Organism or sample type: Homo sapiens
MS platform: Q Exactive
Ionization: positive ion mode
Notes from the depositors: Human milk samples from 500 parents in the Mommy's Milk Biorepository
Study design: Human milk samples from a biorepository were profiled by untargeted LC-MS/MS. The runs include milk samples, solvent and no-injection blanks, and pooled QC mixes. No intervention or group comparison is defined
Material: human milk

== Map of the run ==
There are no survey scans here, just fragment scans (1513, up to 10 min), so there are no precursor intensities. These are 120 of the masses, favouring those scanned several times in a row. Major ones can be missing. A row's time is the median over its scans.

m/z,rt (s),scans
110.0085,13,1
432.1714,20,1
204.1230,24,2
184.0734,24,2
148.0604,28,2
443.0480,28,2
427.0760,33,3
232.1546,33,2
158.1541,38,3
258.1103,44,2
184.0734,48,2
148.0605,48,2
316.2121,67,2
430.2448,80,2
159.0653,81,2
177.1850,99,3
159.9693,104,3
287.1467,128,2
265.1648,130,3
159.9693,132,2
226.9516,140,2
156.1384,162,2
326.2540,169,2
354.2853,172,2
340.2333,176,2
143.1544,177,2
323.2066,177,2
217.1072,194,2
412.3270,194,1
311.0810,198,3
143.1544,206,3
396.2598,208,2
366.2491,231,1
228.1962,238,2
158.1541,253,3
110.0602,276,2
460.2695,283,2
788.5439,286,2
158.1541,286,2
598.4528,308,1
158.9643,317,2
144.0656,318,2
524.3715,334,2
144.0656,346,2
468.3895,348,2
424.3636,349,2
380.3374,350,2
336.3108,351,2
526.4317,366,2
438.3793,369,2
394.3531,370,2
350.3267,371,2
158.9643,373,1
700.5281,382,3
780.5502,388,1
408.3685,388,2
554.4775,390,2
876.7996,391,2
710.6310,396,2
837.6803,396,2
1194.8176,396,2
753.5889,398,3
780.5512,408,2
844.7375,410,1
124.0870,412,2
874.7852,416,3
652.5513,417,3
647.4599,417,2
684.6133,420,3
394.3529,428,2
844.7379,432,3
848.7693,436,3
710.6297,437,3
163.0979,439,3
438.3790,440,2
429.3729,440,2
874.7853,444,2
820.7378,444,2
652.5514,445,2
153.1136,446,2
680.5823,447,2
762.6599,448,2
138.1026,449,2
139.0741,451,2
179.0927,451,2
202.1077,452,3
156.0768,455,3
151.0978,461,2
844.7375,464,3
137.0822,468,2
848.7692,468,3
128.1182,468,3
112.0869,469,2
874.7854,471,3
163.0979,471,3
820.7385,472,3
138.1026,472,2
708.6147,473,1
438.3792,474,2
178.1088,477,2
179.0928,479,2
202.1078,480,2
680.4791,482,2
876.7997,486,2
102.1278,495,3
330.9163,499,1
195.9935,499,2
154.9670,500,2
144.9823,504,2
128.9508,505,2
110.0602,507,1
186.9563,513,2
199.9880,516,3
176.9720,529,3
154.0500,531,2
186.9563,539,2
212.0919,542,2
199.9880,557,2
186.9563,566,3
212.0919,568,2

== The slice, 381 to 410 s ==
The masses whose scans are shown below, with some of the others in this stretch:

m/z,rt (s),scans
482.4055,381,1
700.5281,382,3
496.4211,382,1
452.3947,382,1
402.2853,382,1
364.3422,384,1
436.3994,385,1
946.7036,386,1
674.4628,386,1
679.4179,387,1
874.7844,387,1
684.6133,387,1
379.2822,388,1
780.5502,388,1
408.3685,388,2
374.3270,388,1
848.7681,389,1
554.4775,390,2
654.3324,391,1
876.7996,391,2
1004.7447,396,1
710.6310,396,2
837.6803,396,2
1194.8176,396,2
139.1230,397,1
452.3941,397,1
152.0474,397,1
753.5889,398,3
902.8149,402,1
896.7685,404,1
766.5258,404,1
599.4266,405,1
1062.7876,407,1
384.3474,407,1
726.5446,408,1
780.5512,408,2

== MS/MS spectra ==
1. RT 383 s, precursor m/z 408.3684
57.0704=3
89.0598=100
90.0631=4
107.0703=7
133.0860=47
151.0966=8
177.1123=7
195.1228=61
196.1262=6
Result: [M+NH4]+ of C22H46O5; a weak lead is 2-[2-[2-(2-tetradecoxyethoxy)ethoxy]ethoxy]ethanol, CCCCCCCCCCCCCCOCCOCCOCCOCCO or something close to it. Class: Organooxygen compounds.

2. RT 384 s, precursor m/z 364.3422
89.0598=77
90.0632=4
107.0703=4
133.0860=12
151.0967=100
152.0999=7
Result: [M+NH4]+ of C20H42O4; a weak lead is 2-[2-(2-tetradecoxyethoxy)ethoxy]ethanol, CCCCCCCCCCCCCCOCCOCCOCCO or something close to it. Class: Organooxygen compounds.

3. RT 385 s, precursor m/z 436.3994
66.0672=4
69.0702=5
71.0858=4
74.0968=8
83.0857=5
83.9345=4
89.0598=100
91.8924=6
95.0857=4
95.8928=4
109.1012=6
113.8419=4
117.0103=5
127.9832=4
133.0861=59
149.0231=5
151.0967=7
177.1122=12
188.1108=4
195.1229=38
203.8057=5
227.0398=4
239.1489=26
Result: [M+NH4]+ of C24H50O5; a weak lead is 2-[2-[2-(2-hexadecoxyethoxy)ethoxy]ethoxy]ethanol, CCCCCCCCCCCCCCCCOCCOCCOCCOCCO or something close to it.

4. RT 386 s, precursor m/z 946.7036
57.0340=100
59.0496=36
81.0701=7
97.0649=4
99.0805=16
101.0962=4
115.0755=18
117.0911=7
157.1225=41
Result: Low-mass fragments fit 157.1225 C9H17O2+, 115.0755 C6H11O2+, 99.0805 C6H11O+, 59.0496 C3H7O+, 57.0340 C3H5O+. No confident formula. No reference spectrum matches.

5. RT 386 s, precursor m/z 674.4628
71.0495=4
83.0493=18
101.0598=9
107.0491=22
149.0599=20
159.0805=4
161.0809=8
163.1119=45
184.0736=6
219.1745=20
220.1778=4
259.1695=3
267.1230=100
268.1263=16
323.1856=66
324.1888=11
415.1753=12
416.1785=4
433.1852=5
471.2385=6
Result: [M+NH4]+ of C39H60O8, probably CC(C)(C)c1cc(CCC(=O)OCC(CO)(CO)COC(=O)CCc2cc(C(C)(C)C)c(O)c(C(C)(C)C)c2)cc(C(C)(C)C)c1O.
Structure candidates for C39H60O8 [M+NH4]+, most likely first: CC(C)(C)c1cc(CCC(=O)OCC(CO)(CO)COC(=O)CCc2cc(C(C)(C)C)c(O)c(C(C)(C)C)c2)cc(C(C)(C)C)c1O 75%; other 25%

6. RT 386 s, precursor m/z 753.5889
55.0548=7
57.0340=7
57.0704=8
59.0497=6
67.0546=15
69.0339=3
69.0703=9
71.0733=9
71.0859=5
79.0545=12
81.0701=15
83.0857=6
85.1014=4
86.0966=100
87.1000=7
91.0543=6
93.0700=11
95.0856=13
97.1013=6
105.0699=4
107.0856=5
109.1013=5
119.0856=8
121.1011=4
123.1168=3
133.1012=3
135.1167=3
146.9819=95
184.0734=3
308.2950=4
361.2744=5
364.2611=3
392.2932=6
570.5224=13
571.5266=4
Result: A weak lead: SM 36:1;O2, C41H83N2O6P, [M+Na]+.

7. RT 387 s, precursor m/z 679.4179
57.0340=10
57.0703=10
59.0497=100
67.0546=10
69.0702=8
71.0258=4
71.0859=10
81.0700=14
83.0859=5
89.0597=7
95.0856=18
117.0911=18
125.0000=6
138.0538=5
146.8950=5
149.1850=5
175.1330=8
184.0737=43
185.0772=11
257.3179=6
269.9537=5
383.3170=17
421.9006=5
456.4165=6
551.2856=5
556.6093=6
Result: Elutes with scan 5, and the two masses fit one molecule, C39H60O8, as [M+NH4]+ there and [M+Na]+ here. From this scan alone: Low-mass fragments fit 117.0911 C6H13O2+, 95.0856 C7H11+, 81.0700 C6H9+, 71.0859 C5H11+, 57.0703 C4H9+. No confident formula. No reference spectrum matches.

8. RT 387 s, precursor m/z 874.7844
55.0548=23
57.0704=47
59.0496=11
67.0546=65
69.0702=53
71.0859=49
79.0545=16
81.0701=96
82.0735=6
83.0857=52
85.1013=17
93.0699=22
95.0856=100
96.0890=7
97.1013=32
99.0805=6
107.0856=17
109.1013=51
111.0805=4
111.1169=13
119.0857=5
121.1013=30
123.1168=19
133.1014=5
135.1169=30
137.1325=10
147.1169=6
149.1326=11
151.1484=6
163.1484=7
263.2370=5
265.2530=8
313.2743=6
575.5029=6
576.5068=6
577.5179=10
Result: Tentative composition C55H104NO6+.

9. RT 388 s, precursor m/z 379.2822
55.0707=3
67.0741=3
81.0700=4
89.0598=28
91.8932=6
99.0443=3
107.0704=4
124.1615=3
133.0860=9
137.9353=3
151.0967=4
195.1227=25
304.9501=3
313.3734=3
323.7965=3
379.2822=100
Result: Composition C21H40NaO4+; not identified further. A better scan would help confirm this.

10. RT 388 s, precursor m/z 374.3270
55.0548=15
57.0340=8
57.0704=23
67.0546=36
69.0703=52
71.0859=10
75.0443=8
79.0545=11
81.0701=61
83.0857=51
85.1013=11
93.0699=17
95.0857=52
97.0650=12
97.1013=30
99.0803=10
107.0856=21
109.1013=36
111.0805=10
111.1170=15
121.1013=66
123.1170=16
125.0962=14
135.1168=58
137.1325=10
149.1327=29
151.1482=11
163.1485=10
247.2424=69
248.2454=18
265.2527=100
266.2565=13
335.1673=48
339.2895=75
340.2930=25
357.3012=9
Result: [M+NH4]+ of C21H40O4. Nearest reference: MG 18:1; the fit is partial. Class: monoacylglycerol.

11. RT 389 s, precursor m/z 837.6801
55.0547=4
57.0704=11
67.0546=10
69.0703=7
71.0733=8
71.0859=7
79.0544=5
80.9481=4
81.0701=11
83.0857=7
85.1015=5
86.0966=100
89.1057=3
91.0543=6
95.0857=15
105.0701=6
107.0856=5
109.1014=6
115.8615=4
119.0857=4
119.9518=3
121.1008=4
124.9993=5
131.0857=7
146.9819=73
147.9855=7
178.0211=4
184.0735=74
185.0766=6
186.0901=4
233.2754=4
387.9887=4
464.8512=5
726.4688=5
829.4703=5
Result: Low-mass fragments fit 95.0857 C7H11+, 86.0966 C5H12N+, 81.0701 C6H9+, 67.0546 C5H7+, 57.0704 C4H9+. No confident formula. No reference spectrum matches.

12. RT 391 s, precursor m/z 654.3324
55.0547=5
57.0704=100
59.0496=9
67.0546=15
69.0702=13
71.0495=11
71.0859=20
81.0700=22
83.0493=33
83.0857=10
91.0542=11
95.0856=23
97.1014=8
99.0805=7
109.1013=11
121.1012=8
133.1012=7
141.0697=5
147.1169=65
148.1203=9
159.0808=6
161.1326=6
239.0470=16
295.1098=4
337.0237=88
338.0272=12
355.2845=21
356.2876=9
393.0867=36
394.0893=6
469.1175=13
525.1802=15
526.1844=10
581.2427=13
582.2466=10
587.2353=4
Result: Ion C33H54NO8P2+, likely [M+NH4]+ of C33H50O8P2; structure open.
Structure candidates for C33H50O8P2 [M+NH4]+, most likely first: CC(C)(C)c1ccc(OP2(=O)OCC3(CO2)COP(=O)(Oc2ccc(C(C)(C)C)cc2C(C)(C)C)OC3)c(C(C)(C)C)c1 39%; other 61%

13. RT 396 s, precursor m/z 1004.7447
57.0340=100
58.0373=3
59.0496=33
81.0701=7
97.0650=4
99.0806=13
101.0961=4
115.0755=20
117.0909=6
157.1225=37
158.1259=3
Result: Low-mass fragments fit 157.1225 C9H17O2+, 115.0755 C6H11O2+, 99.0806 C6H11O+, 81.0701 C6H9+, 59.0496 C3H7O+. No confident formula. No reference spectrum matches.

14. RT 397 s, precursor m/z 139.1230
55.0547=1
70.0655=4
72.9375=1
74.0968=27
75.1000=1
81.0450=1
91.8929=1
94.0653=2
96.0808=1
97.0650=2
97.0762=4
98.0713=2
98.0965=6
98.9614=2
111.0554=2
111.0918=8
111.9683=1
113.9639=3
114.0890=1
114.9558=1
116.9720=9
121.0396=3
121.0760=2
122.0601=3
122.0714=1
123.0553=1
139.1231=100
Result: Precursor loses C2H4 to 111.0918, C3H6 to 97.0762. Tentative composition C8H15N2+.

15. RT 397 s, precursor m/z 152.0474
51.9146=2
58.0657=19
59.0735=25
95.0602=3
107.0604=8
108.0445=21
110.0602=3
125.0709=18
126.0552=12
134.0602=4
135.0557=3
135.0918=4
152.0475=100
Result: Composition C6H11KNO+; not identified further. Another ion of the same compound would help confirm this.

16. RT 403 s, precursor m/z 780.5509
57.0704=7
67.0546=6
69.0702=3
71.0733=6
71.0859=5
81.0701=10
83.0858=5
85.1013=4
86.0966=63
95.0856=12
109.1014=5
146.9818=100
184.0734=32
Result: Tentative composition C44H79NO8P+. Class: Glycerophospholipids.

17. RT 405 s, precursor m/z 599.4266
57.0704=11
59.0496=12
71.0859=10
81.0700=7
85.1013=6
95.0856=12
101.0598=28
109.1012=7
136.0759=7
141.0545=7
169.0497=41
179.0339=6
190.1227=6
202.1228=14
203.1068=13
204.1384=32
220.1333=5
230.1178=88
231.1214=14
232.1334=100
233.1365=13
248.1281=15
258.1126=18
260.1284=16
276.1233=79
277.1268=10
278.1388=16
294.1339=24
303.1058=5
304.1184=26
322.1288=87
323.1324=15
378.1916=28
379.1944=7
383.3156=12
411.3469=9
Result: Tentative composition C32H59N2O8+. Another ion of the same compound would help confirm this.

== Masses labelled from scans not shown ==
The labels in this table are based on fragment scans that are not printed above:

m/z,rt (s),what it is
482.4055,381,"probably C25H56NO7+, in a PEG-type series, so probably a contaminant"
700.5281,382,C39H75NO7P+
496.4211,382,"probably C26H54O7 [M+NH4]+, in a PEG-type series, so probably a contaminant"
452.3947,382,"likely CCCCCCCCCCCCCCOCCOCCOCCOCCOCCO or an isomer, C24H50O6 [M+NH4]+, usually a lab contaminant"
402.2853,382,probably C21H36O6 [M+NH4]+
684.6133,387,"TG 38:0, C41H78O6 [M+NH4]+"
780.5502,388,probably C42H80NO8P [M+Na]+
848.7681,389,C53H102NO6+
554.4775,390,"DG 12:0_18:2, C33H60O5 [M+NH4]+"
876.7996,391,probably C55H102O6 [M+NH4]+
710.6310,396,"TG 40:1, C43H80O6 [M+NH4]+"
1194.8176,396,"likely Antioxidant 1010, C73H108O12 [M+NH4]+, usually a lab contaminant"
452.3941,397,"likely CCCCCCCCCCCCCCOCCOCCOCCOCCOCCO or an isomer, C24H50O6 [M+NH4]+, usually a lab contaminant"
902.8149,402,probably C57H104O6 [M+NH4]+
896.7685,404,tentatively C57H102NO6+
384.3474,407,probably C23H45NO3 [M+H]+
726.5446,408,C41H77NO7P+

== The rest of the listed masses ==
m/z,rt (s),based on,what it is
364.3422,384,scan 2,"tentatively 2-[2-(2-tetradecoxyethoxy)ethoxy]ethanol or an isomer, C20H42O4 [M+NH4]+, usually a lab contaminant"
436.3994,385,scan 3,"tentatively 2-[2-[2-(2-hexadecoxyethoxy)ethoxy]ethoxy]ethanol or an isomer, C24H50O5 [M+NH4]+, usually a lab contaminant"
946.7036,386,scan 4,no label
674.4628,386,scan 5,"likely CC(C)(C)c1cc(CCC(=O)OCC(CO)(CO)COC(=O)CCc2cc(C(C)(C)C)c(O)c(C(C)(C)C)c2)cc(C(C)(C)C)c1O, C39H60O8 [M+NH4]+, usually a lab contaminant"
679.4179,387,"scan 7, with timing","probably [M+Na]+ of the molecule that gives 674.4628 (C39H60O8), usually a lab contaminant"
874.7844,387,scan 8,tentatively C55H104NO6+
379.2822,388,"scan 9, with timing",probably [M+Na]+ of the molecule that gives 374.3270 (tentatively MG 18:1 or an isomer)
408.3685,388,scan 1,"tentatively 2-[2-[2-(2-tetradecoxyethoxy)ethoxy]ethoxy]ethanol or an isomer, C22H46O5 [M+NH4]+, usually a lab contaminant"
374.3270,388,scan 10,"tentatively MG 18:1 or an isomer, C21H40O4 [M+NH4]+"
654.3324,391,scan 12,probably C33H50O8P2 [M+NH4]+
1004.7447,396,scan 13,no label
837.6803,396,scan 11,no label
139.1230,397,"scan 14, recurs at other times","tentatively C8H15N2+ (perhaps background, or a peak's tail)"
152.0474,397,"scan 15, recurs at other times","probably C6H11KNO+ (perhaps background, or a peak's tail)"
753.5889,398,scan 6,"tentatively SM 36:1;O2, C41H83N2O6P [M+Na]+"
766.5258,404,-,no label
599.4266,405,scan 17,tentatively C32H59N2O8+
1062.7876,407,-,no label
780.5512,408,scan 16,tentatively C44H79NO8P+

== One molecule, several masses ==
- At 386 s, 2 masses probably come from one molecule, likely CC(C)(C)c1cc(CCC(=O)OCC(CO)(CO)COC(=O)CCc2cc(C(C)(C)C)c(O)c(C(C)(C)C)c2)cc(C(C)(C)C)c1O (C39H60O8), usually a lab contaminant: 674.4628 [M+NH4]+ and 679.4179 [M+Na]+.
- At 388 s, 2 masses probably come from one molecule, tentatively MG 18:1 or an isomer (C21H40O4): 374.3270 [M+NH4]+ and 379.2822 [M+Na]+.